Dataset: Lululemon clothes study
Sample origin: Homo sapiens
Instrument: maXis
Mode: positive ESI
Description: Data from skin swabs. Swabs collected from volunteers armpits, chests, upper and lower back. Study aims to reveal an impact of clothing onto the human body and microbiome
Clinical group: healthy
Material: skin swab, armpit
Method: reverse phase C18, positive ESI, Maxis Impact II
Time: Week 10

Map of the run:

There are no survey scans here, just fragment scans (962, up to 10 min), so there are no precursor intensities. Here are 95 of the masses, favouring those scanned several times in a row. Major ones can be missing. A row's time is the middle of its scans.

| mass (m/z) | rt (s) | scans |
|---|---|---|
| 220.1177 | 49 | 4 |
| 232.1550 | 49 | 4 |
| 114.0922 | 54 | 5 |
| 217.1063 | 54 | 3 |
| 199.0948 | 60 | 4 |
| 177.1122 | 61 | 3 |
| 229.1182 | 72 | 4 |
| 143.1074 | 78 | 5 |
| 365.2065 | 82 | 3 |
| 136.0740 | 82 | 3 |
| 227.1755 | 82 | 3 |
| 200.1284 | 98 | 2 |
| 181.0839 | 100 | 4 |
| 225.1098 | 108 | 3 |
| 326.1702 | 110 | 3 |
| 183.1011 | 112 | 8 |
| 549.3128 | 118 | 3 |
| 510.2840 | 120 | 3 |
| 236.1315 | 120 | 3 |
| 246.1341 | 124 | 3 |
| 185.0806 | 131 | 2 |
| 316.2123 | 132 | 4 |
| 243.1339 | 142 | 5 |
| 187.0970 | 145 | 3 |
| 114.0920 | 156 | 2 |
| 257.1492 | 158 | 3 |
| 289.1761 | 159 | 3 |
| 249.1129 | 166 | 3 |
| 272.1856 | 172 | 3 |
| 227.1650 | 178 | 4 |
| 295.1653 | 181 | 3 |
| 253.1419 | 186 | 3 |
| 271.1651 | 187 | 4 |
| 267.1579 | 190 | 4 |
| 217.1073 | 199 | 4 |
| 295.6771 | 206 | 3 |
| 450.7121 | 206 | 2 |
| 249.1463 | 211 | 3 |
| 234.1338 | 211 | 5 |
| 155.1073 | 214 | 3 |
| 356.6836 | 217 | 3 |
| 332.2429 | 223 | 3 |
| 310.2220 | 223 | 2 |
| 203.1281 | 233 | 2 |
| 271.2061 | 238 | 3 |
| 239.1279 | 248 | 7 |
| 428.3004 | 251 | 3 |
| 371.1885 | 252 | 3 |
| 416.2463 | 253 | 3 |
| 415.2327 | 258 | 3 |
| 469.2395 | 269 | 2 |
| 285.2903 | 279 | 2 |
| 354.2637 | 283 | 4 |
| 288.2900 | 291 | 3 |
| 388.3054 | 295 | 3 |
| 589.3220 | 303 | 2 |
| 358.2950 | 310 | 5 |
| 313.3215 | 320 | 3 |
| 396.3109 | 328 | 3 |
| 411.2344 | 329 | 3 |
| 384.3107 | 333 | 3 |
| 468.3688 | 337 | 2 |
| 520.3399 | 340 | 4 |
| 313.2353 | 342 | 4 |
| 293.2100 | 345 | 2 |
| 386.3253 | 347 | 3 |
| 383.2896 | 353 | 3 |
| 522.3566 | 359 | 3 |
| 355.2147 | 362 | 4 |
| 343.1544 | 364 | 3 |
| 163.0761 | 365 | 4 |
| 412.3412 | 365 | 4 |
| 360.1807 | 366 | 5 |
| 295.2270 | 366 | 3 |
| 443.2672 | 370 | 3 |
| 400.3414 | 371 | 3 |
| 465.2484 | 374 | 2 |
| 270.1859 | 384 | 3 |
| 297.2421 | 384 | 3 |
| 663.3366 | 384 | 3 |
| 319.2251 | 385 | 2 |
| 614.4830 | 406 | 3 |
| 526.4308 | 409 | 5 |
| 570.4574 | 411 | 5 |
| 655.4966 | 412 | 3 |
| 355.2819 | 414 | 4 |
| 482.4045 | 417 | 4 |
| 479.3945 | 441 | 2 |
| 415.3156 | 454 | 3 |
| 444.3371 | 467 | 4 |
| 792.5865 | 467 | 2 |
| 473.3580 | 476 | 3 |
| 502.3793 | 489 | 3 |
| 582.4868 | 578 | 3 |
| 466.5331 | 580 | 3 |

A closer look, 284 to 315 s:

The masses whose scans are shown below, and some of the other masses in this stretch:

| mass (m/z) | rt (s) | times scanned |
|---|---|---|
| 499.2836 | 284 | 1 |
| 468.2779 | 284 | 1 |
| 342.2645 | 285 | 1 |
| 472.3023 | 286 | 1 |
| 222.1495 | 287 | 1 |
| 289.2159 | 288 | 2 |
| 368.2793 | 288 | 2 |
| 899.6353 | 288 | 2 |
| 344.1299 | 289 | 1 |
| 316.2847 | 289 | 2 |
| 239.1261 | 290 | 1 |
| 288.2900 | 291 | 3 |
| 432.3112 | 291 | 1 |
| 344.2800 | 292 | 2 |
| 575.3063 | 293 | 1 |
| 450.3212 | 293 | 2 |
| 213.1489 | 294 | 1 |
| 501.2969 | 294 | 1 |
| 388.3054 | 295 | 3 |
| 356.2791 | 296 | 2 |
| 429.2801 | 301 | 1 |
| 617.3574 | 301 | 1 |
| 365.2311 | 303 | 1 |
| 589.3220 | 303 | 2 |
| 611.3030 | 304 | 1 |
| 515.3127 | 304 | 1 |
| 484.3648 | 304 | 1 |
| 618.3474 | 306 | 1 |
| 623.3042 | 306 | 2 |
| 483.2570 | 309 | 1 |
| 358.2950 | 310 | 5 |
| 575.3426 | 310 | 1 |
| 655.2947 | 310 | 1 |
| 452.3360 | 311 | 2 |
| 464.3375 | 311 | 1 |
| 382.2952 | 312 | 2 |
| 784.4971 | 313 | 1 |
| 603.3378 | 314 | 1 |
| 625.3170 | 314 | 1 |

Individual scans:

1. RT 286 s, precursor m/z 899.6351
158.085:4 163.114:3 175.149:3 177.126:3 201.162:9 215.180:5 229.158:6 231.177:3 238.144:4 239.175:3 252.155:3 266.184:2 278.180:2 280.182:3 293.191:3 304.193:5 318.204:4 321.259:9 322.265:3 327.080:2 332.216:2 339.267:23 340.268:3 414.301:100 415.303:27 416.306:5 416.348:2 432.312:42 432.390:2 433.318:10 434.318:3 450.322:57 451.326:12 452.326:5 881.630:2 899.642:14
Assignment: The ion is C52H87N2O10+.
Assigned peaks:
215.180 C16H23+
229.158 C16H21O+
304.193 C18H26NO3+
321.259 C24H33+
414.301 C26H40NO3+
432.312 C26H42NO4+
450.322 C26H44NO5+
899.642 C52H87N2O10+ (precursor)

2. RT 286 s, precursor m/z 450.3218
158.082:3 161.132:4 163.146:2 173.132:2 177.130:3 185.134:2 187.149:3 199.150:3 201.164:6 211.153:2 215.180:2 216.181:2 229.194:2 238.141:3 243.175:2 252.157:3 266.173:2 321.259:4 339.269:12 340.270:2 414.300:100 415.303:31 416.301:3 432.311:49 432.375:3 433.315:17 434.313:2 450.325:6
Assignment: [M+H]+, C26H43NO5, CC(CCC(=O)NCC(=O)O)C1CCC2C3C(O)CC4CC(O)CCC4(C)C3CCC12C, Glycoursodeoxycholic acid [level 2].
Assigned peaks:
158.082 C7H12NO3+ (piece *C(C)CCC(=O)NCC(=O)O)
161.132 C12H17+
163.146 C12H19+
173.132 C13H17+
177.130 C12H17O+
185.134 C14H17+
187.149 C14H19+
199.150 C15H19+
201.164 C15H21+
215.180 C16H23+
229.194 C17H25+
238.141 C13H20NO3+
252.157 C14H22NO3+ loss of C12H22O2
266.173 C15H24NO3+ loss of C11H20O2
321.259 C24H33+
339.269 C24H35O+
414.300 C26H40NO3+ loss of 2 H2O
432.311 C26H42NO4+ loss of H2O
450.325 C26H44NO5+ (precursor)

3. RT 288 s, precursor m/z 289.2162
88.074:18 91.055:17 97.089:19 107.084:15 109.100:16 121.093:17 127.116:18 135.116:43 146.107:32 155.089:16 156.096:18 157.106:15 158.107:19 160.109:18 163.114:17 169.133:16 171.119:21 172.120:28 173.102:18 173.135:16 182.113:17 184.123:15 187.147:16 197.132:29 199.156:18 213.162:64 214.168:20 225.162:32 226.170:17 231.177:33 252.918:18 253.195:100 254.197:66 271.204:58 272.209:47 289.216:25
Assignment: The ion is C19H29O2+.

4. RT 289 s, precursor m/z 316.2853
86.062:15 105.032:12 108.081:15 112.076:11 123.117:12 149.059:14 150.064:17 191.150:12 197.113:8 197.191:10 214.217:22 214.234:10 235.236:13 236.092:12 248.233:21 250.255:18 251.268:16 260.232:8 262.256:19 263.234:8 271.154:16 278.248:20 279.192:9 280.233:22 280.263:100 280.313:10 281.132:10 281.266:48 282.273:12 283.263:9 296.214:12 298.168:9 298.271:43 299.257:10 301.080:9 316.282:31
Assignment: The ion is C18H38NO3+.
Candidates for C18H34O3 [M+NH4]+, with the chance of each:
FA 18:1+1O, CCCCCCCCC1OC1CCCCCCCC(=O)O 0.11
other 0.89
Assigned peaks:
108.081 C7H10N+
112.076 C6H10NO+
123.117 C9H15+
197.191 C13H25O+ loss of C5H13NO2
214.217 C13H28NO+ loss of C5H10O2
250.255 C17H32N+
262.256 C18H32N+ loss of 3 H2O
280.263 C18H34NO+ loss of 2 H2O
298.271 C18H36NO2+ loss of H2O
299.257 C18H35O3+ loss of NH3
316.282 C18H38NO3+ (precursor)

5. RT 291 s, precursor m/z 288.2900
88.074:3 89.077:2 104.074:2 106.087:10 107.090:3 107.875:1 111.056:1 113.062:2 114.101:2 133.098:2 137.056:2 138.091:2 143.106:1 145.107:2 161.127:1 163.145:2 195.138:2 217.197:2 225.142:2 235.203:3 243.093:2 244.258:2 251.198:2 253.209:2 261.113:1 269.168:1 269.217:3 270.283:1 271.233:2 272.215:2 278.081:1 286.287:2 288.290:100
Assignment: Best ion formula, uncertain: C17H38NO2+.

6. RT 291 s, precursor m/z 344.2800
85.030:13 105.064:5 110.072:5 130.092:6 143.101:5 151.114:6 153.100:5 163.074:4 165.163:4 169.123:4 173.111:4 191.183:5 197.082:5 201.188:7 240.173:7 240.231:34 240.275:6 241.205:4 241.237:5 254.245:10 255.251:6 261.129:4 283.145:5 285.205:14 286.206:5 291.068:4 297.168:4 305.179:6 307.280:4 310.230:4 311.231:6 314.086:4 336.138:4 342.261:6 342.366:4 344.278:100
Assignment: Best ion formula, uncertain: C19H38NO4+.

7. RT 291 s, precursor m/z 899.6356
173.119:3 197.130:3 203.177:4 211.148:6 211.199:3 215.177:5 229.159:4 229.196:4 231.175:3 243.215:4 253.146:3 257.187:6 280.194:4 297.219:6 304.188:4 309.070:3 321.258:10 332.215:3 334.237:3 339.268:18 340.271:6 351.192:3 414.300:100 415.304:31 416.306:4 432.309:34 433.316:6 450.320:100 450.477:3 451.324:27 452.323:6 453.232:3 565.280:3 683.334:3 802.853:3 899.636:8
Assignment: Appears at about the same time as scan 2, and the two masses fit one molecule, C26H43NO5, as [M+H]+ there and [2M+H]+ here. That would make the ion C52H87N2O10+.
Assigned peaks:
211.148 C16H19+
215.177 C11H23N2O2+
229.159 C16H21O+
257.187 C13H25N2O3+
321.258 C24H33+
414.300 C26H40NO3+
432.309 C26H42NO4+
899.636 C52H87N2O10+ (precursor)

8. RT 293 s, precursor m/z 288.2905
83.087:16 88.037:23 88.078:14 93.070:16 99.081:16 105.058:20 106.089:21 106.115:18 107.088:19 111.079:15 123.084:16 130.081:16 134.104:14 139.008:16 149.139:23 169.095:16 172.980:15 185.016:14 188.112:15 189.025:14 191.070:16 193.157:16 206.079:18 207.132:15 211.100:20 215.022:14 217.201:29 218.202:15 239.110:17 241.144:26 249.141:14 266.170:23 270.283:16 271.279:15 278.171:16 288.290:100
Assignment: Best ion formula, uncertain: C17H38NO2+. This scan alone may not settle the call. Some main peaks are unassigned, so the spectrum may be mixed.

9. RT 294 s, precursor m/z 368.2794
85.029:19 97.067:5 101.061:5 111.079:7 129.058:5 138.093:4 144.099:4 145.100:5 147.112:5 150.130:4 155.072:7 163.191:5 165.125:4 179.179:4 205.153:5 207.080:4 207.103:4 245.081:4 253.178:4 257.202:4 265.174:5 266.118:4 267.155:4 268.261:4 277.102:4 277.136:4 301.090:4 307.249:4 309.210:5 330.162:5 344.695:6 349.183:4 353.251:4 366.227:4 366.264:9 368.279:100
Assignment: Best ion formula, uncertain: C21H38NO4+.

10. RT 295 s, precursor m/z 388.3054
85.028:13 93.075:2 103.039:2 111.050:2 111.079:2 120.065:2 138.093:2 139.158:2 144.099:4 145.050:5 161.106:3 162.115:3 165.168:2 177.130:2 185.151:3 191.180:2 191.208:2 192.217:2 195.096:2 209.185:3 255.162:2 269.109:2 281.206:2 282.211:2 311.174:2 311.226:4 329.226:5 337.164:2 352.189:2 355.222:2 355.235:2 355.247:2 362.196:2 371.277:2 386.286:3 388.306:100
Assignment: Best ion formula, uncertain: C21H42NO5+.

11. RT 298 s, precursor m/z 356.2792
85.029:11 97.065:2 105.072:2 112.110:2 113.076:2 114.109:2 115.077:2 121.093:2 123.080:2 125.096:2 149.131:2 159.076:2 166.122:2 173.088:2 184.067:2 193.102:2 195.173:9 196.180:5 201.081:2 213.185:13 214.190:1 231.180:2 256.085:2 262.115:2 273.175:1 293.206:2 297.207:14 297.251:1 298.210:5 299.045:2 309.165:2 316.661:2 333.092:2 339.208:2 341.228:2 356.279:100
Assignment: C20H38NO4+; most likely C20H37NO4 as [M+H]+. No structure assigned. Likely class: Fatty Acyls.
Assigned peaks:
85.029 C4H5O2+
97.065 C6H9O+
105.072 C8H9+
115.077 C6H11O2+
123.080 C8H11O+
125.096 C8H13O+
149.131 C11H17+
166.122 C10H16NO+ loss of C10H22O3
195.173 C13H23O+ loss of C7H15NO3
213.185 C13H25O2+ loss of C7H13NO2
297.207 C17H29O4+ loss of C3H9N
356.279 C20H38NO4+ (precursor)

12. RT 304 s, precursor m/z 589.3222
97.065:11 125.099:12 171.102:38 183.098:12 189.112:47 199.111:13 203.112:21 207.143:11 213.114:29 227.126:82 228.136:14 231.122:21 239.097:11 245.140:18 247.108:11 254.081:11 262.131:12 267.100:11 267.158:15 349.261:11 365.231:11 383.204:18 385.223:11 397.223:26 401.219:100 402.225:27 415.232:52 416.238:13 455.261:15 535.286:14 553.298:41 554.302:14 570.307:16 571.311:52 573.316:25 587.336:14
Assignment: Best ion formula, uncertain: C29H49O12+.
Assigned peaks:
97.065 C6H9O+
171.102 C9H15O3+
189.112 C9H17O4+
199.111 C14H15O+
213.114 C11H17O4+
227.126 C12H19O4+
231.122 C11H19O5+
245.140 C12H21O5+
267.100 C17H15O3+
267.158 C15H23O4+
349.261 C18H37O6+
365.231 C21H33O5+
383.204 C20H31O7+
385.223 C20H33O7+
397.223 C21H33O7+ loss of C8H16O5
401.219 C20H33O8+ loss of C9H16O4
415.232 C21H35O8+ loss of C8H14O4
455.261 C24H39O8+ loss of C5H10O4
535.286 C29H43O9+ loss of 3 H2O
553.298 C29H45O10+ loss of 2 H2O
571.311 C29H47O11+ loss of H2O

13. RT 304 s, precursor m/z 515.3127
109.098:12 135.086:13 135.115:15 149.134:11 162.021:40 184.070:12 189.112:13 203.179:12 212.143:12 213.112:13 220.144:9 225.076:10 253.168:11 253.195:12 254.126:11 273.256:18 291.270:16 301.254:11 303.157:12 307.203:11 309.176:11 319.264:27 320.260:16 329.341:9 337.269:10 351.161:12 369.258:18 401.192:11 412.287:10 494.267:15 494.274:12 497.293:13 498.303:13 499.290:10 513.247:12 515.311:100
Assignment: Mass differences fit C6H10O4 to 369.258. Low-mass fragments fit 149.134 C11H17+.

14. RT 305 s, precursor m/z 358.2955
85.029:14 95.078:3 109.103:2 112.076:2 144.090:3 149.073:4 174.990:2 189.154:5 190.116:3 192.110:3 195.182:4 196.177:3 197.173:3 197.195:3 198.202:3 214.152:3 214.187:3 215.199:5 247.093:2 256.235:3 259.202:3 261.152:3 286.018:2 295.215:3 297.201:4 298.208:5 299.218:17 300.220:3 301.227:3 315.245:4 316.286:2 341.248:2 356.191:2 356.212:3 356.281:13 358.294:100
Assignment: Best ion formula, uncertain: C20H40NO4+. This scan alone may not settle the call.

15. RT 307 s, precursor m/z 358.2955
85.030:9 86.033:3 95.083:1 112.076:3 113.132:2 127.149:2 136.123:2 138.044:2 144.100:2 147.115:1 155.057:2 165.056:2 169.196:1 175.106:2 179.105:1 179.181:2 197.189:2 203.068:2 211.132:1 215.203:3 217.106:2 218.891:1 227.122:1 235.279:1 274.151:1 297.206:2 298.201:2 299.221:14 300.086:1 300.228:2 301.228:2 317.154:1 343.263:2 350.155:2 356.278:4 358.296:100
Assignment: Best ion formula, uncertain: C20H40NO4+. This scan alone may not settle the call.
Assigned peaks:
85.030 C4H5O2+
112.076 C6H10NO+
113.132 C8H17+
127.149 C9H19+
169.196 C12H25+ loss of C8H15NO4
179.105 C11H15O2+
179.181 C13H23+ loss of C7H17NO4
197.189 C13H25O+ loss of C7H15NO3
215.203 C13H27O2+ loss of C7H13NO2
299.221 C17H31O4+ loss of C3H9N
358.296 C20H40NO4+ (precursor)

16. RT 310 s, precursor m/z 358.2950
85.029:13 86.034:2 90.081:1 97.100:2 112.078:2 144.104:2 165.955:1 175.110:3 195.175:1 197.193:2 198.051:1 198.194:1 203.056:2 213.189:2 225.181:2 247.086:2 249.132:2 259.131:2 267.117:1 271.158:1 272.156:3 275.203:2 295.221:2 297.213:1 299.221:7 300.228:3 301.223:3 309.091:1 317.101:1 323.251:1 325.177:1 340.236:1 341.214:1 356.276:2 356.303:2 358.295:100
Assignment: Best ion formula, uncertain: C20H40NO4+.

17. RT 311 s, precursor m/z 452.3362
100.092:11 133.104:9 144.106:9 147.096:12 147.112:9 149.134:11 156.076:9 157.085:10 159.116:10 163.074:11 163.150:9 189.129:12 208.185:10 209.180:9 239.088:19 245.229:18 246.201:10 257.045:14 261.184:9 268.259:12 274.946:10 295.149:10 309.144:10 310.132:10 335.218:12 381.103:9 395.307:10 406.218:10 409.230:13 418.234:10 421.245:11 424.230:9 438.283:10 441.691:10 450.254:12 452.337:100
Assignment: Best ion formula, uncertain: C26H46NO5+. This scan alone may not settle the call.

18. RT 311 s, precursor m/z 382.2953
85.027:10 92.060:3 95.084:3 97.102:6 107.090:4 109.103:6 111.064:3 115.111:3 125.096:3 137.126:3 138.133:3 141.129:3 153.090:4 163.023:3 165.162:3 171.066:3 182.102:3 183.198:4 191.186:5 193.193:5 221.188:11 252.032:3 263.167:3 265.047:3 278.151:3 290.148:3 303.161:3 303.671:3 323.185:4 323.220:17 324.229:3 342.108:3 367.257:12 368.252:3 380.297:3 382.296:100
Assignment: Best ion formula, uncertain: C22H40NO4+.

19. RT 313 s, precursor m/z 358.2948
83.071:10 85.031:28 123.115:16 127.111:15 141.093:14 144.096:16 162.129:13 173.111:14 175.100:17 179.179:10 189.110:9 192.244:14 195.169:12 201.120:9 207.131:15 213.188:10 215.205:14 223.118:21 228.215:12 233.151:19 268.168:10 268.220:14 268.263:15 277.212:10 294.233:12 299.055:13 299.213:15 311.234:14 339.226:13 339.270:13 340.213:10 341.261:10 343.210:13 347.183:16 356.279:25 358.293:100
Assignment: Best ion formula, uncertain: C20H40NO4+. This scan alone may not settle the call.

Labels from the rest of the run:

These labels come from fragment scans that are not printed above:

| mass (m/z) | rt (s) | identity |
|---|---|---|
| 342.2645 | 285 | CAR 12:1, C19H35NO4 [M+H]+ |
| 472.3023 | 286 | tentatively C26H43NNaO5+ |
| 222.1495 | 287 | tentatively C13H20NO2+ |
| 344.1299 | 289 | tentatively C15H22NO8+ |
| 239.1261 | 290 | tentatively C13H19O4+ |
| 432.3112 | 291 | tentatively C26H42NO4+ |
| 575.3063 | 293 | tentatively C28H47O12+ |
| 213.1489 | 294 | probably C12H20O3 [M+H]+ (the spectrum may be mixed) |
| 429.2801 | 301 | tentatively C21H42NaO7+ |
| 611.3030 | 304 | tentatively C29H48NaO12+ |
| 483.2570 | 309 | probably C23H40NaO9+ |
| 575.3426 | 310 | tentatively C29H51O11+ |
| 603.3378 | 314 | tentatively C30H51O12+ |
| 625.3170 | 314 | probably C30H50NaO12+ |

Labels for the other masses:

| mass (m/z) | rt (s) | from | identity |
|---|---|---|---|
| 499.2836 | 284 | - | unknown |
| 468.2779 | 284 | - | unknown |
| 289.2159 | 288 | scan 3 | probably C19H29O2+ |
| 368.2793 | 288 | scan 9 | tentatively C21H38NO4+ |
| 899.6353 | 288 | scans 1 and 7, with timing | probably [2M+H]+ of the molecule that gives 450.3212 (putatively Glycoursodeoxycholic acid) |
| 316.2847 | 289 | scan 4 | C18H38NO3+ |
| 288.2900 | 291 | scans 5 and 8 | tentatively C17H38NO2+ |
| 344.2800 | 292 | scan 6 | tentatively C19H38NO4+ |
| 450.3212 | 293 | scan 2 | putatively Glycoursodeoxycholic acid, C26H43NO5 [M+H]+ |
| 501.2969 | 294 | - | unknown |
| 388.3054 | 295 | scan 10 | tentatively C21H42NO5+ |
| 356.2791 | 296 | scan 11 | probably C20H37NO4 [M+H]+ |
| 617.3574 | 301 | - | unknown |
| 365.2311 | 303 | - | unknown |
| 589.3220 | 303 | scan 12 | tentatively C29H49O12+ |
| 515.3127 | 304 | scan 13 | unknown |
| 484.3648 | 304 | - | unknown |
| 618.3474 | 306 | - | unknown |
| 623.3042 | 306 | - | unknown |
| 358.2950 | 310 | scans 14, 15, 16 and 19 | tentatively C20H40NO4+ |
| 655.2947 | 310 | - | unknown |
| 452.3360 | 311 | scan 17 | tentatively C26H46NO5+ |
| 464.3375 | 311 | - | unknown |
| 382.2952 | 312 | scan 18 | tentatively C22H40NO4+ |
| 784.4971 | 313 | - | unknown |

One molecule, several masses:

- At 293 s, 2 masses probably come from one molecule, putatively Glycoursodeoxycholic acid (C26H43NO5): 450.3212 [M+H]+ and 899.6353 [2M+H]+.